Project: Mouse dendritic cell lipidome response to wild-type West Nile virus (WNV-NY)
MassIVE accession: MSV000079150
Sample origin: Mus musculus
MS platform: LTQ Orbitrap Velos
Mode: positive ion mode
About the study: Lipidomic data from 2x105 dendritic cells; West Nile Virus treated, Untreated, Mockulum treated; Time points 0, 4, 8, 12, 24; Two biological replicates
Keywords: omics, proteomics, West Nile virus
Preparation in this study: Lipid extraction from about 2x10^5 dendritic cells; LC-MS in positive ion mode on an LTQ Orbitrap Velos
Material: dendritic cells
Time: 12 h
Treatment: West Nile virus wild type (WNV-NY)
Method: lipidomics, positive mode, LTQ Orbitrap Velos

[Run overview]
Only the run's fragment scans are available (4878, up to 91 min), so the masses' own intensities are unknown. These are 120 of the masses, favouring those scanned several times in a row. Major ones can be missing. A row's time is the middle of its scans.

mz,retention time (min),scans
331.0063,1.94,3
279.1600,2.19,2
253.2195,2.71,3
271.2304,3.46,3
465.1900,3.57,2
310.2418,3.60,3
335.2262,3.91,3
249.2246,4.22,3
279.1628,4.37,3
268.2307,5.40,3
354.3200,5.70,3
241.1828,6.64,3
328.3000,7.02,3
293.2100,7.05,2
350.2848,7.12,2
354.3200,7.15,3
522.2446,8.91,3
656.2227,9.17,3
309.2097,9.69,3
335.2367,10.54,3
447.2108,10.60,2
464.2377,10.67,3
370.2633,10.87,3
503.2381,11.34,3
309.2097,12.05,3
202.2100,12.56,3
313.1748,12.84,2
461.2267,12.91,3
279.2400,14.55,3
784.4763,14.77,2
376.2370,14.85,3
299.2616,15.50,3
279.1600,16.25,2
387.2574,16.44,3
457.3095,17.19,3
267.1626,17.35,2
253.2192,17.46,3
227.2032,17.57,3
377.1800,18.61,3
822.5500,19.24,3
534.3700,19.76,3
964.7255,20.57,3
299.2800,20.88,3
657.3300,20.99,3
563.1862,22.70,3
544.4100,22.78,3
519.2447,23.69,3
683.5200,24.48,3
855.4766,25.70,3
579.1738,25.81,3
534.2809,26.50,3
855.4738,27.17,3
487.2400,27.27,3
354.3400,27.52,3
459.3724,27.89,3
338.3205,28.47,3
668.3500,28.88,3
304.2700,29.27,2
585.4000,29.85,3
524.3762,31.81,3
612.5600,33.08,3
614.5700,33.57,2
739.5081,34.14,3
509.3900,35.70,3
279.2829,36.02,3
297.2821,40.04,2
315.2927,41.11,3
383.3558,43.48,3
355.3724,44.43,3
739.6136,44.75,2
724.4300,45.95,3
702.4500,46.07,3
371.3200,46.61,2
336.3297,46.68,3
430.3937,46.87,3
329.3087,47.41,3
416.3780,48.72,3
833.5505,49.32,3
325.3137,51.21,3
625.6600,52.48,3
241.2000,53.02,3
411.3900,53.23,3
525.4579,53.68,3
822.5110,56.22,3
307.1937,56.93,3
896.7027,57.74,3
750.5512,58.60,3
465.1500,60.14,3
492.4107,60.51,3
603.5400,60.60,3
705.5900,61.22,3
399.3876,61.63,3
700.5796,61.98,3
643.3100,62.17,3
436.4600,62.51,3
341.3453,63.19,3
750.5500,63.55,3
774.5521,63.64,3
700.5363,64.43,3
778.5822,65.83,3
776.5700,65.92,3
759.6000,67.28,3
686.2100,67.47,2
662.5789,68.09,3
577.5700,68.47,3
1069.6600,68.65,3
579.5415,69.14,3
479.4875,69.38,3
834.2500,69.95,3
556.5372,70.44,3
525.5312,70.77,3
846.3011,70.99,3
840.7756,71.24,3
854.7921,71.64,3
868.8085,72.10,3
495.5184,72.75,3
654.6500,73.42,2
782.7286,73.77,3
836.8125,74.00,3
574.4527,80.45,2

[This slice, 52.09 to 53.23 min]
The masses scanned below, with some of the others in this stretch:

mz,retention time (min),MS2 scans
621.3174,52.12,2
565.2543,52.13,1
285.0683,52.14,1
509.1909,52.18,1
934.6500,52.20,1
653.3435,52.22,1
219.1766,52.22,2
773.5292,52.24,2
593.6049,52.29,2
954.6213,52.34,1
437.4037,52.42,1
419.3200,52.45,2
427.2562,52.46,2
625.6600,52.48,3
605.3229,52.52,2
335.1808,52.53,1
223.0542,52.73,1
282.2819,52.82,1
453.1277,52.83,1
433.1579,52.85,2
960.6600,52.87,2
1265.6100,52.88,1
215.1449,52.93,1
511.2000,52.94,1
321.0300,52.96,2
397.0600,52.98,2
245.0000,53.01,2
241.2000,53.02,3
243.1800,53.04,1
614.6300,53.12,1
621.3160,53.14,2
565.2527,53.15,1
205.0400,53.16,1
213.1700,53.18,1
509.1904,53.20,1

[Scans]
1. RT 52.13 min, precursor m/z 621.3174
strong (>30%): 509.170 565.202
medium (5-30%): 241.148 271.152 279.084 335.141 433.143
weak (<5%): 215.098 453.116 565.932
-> Ion formula C33H51O7P2+; adduct and structure open. A better scan would help confirm this. Much of the strong signal is not assigned to this ion.

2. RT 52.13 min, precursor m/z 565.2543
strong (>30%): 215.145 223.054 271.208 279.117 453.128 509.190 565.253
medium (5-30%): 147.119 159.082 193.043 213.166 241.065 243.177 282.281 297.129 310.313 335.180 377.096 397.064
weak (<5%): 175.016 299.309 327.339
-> Tentative composition C29H43O7P2+. Confidence 0.58.
Fragment ions:
  565.253: C29H43O7P2+ (precursor)
  509.190: C25H35O7P2+
  453.128: C21H27O7P2+
  397.064: C17H19O7P2+
  377.096: C15H23O7P2+
  271.208: C19H27O+
  243.177: C17H23O+
  215.145: C15H19O+
  213.166: C16H21+
  175.016: C6H8O4P+
  159.082: C11H11O+
  147.119: C11H15+

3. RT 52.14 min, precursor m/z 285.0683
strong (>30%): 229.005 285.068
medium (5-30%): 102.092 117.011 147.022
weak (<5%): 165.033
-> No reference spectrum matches. Ranked ion formulas (unconfirmed): C10H13N4O4S+ 0.38. Neutral losses: C4H8 to 229.005.

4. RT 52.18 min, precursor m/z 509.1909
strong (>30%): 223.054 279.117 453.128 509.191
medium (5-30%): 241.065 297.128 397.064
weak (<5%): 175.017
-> Reads as metal adduct ion. Confidence 0.66.

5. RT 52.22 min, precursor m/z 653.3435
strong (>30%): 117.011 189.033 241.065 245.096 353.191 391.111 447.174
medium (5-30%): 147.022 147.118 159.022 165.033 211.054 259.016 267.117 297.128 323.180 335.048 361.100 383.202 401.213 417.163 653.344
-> Tentative composition C34H55O8P2+. Confidence 0.50.
Fragment ions:
  653.344: C34H55O8P2+ (precursor)
  447.174: C20H33O7P2+
  391.111: C16H25O7P2+
  383.202: C20H32O5P+
  361.100: C15H23O6P2+
  211.054: C10H12O3P+
  189.033: C7H10O4P+
  165.033: C5H10O4P+
  159.022: C6H8O3P+
  147.118: C11H15+
  147.022: C5H8O3P+

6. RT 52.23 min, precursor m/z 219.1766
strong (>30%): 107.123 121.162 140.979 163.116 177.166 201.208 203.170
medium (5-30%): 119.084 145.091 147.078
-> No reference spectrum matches. Formula: undetermined. Neutral losses: C2H2O to 177.166, C4H8 to 163.116.

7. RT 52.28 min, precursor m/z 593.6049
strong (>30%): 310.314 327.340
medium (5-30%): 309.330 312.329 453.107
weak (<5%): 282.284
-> Likely CCCCCCCCCCCCCCCCCC(=O)NCCNC(=O)CCCCCCCCCCCCCCCCC or a close isomer (C38H76N2O2, [M+H]+). Confidence 0.73. Likely class: Fatty Acyls.
Fragment ions:
  327.340: C20H43N2O+
  312.329: C20H42NO+
  310.314: C20H40NO+
  309.330: C20H41N2+

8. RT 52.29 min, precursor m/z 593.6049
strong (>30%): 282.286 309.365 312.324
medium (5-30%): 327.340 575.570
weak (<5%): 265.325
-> Ion formula C38H77N2O2+; adduct and structure open. A better scan would help confirm this. Much of the strong signal is not assigned to this ion.

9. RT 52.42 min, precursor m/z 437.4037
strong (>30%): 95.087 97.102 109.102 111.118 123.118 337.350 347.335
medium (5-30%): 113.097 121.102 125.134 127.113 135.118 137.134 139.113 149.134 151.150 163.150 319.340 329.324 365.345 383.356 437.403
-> Tentative composition C28H53O3+. Confidence 0.72.
Fragment ions:
  437.403: C28H53O3+ (precursor)
  383.356: C24H47O3+
  365.345: C24H45O2+
  347.335: C24H43O+
  337.350: C23H45O+
  319.340: C23H43+
  163.150: C12H19+
  151.150: C11H19+
  149.134: C11H17+
  139.113: C9H15O+
  137.134: C10H17+
  135.118: C10H15+
  127.113: C8H15O+
  125.134: C9H17+
  123.118: C9H15+
  121.102: C9H13+
  113.097: C7H13O+
  111.118: C8H15+
  109.102: C8H13+
  97.102: C7H13+
  95.087: C7H11+

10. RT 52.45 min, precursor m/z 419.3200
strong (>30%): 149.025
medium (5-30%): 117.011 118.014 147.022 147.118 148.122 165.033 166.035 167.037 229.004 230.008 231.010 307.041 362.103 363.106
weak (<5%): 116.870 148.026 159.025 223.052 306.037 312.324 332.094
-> Ion C26H43O4+, likely [M+H]+ of C26H42O4; structure open. Confidence 0.70. Likely class: Benzene and substituted derivatives. A better scan would help confirm this.
Fragment ions:
  167.037: C8H7O4+
  149.025: C8H5O3+
  147.118: C11H15+

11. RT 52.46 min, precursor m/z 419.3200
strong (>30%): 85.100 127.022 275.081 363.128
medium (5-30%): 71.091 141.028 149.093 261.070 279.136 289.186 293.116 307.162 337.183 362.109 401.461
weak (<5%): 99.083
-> Tentative composition C26H43O4+. A better scan would help confirm this. Much of the strong signal is not assigned to this ion.

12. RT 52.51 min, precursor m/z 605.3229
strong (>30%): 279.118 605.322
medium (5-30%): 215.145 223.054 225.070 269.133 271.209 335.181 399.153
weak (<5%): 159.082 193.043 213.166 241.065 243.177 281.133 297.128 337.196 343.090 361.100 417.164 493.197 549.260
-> Tentatively Bis (2,4-di-tert-butylphenyl) pentaerythritol diphosphite, CC(C)(C)c1ccc(OP2OCC3(CO2)COP(Oc2ccc(C(C)(C)C)cc2C(C)(C)C)OC3)c(C(C)(C)C)c1 (C33H50O6P2, [M+H]+). A better scan would help confirm this. Confidence 0.63.
Fragment ions:
  605.322: C33H51O6P2+ (precursor)
  549.260: C29H43O6P2+
  493.197: C25H35O6P2+
  417.164: C19H31O6P2+
  399.153: C19H29O5P2+
  361.100: C15H23O6P2+
  343.090: C15H21O5P2+
  337.196: C19H30O3P+
  271.209: C19H27O+
  243.177: C17H23O+
  215.145: C15H19O+
  213.166: C16H21+
  159.082: C11H11O+
Chance of each structure for C33H50O6P2 [M+H]+:
  Bis (2,4-di-tert-butylphenyl) pentaerythritol diphosphite, CC(C)(C)c1ccc(OP2OCC3(CO2)COP(Oc2ccc(C(C)(C)C)cc2C(C)(C)C)OC3)c(C(C)(C)C)c1 63%
  other 37%

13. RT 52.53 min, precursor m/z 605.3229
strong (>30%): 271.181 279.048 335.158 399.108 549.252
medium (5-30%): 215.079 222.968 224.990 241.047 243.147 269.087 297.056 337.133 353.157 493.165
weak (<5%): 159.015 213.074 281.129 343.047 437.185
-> Tentative composition C33H51O6P2+. A better scan would help confirm this.

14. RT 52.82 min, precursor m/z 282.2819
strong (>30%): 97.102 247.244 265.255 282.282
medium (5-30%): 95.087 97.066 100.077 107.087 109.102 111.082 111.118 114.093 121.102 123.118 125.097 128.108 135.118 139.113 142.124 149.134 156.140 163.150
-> Tentatively the lipid FA 18:1 amide (C18H35NO, [M+H]+). Confidence 0.53.
Fragment ions:
  282.282: C18H36NO+ (precursor)
  265.255: C18H33O+
  247.244: C18H31+
  156.140: C9H18NO+
  149.134: C11H17+
  142.124: C8H16NO+
  139.113: C9H15O+
  135.118: C10H15+
  128.108: C7H14NO+
  125.097: C8H13O+
  123.118: C9H15+
  121.102: C9H13+
  114.093: C6H12NO+
  111.118: C8H15+
  111.082: C7H11O+
  109.102: C8H13+
  107.087: C8H11+
  100.077: C5H10NO+
  97.102: C7H13+
  97.066: C6H9O+
  95.087: C7H11+

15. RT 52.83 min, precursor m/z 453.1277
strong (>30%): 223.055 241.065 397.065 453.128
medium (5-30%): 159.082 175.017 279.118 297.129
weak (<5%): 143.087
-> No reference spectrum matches. Ranked ion formulas (unconfirmed): C18H21N4O10+ 0.21. Neutral losses: C4H8 to 397.065.

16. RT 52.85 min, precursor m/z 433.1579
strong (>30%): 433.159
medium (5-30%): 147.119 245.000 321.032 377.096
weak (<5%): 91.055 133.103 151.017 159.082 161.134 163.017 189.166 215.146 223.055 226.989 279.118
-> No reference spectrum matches. Ranked ion formulas (unconfirmed): C20H25N4O5S+ 0.18. Neutral losses: C4H8 to 377.096.

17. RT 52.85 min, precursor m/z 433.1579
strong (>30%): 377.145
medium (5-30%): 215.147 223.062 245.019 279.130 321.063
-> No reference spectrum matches. Ranked ion formulas (unconfirmed): C20H25N4O5S+ 0.24.

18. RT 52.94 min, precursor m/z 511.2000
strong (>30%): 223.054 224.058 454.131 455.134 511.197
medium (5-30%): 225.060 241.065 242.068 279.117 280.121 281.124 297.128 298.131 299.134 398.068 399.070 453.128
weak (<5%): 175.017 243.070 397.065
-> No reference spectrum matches. Ranked ion formulas (unconfirmed): C28H31O9+ 0.44.

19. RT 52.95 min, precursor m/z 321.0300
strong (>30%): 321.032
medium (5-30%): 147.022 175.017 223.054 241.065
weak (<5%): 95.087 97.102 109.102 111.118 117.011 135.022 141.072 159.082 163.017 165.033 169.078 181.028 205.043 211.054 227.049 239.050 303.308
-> Reads as metal adduct ion. Confidence 0.52.

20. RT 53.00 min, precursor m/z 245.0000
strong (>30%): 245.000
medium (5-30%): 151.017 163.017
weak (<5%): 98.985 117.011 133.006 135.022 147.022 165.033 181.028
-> Reads as calcium adduct ion (CaC4H12NO6Cl+). Confidence 0.56.

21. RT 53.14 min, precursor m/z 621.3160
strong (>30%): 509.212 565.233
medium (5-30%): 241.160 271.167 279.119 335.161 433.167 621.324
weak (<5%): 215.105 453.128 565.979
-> Ion formula C33H51O7P2+; adduct and structure open. A better scan would help confirm this. Much of the strong signal is not assigned to this ion.

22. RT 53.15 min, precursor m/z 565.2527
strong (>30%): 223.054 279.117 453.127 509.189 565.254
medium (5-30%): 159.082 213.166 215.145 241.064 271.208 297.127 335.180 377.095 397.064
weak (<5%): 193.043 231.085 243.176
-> Tentative composition C29H43O7P2+. Confidence 0.58.
Fragment ions:
  565.254: C29H43O7P2+ (precursor)
  509.189: C25H35O7P2+
  453.127: C21H27O7P2+
  397.064: C17H19O7P2+
  377.095: C15H23O7P2+
  297.127: C15H22O4P+
  271.208: C19H27O+
  243.176: C17H23O+
  241.064: C11H14O4P+
  215.145: C15H19O+
  213.166: C16H21+
  159.082: C11H11O+

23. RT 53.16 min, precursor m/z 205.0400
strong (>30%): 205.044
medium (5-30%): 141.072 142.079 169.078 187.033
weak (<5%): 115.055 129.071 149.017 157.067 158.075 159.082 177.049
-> Ion C12H10ClO+, likely [M+H]+ of C12H9ClO; structure open. Confidence 0.85.
Fragment ions:
  205.044: C12H10ClO+ (precursor)
  187.033: C12H8Cl+
  177.049: C11H10Cl+
  157.067: C11H9O+
  141.072: C11H9+

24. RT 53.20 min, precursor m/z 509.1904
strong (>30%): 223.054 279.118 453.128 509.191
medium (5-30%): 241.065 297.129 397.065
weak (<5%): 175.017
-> Reads as metal adduct ion. Confidence 0.66.

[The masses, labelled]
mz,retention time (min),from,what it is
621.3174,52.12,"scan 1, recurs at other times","probably C33H51O7P2+ (the spectrum may be mixed) (perhaps background, or a peak's tail)"
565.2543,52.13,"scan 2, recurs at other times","tentatively C29H43O7P2+ (perhaps background, or a peak's tail)"
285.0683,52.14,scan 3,unknown
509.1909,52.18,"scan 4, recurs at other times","probably a metal adduct ion (perhaps background, or a peak's tail)"
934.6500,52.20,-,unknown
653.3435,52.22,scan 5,tentatively C34H55O8P2+
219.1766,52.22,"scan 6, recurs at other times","unknown (perhaps background, or a peak's tail)"
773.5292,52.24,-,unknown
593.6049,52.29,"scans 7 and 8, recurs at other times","likely CCCCCCCCCCCCCCCCCC(=O)NCCNC(=O)CCCCCCCCCCCCCCCCC or an isomer, C38H76N2O2 [M+H]+, usually a lab contaminant (perhaps background, or a peak's tail)"
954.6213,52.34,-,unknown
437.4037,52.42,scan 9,tentatively C28H53O3+
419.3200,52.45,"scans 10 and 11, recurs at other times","probably C26H42O4 [M+H]+ (perhaps background, or a peak's tail)"
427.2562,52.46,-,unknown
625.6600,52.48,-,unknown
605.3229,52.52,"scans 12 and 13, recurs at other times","tentatively Bis (2,4-di-tert-butylphenyl) pentaerythritol diphosphite, C33H50O6P2 [M+H]+, usually a lab contaminant (perhaps background, or a peak's tail)"
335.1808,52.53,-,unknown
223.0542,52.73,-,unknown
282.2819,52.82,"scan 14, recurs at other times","tentatively FA 18:1 amide, C18H35NO [M+H]+, usually a lab contaminant (perhaps background, or a peak's tail)"
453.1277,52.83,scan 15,unknown
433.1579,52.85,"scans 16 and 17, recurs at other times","unknown (perhaps background, or a peak's tail)"
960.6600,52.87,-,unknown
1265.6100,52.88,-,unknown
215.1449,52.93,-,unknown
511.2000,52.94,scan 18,unknown
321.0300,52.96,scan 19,probably a metal adduct ion
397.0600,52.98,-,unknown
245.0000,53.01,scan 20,probably a calcium adduct ion
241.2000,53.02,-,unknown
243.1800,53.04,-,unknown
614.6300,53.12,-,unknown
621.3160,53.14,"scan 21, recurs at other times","probably C33H51O7P2+ (the spectrum may be mixed) (perhaps background, or a peak's tail)"
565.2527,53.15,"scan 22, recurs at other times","tentatively C29H43O7P2+ (perhaps background, or a peak's tail)"
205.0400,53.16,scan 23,probably C12H9ClO [M+H]+
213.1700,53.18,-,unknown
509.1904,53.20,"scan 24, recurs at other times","probably a metal adduct ion (perhaps background, or a peak's tail)"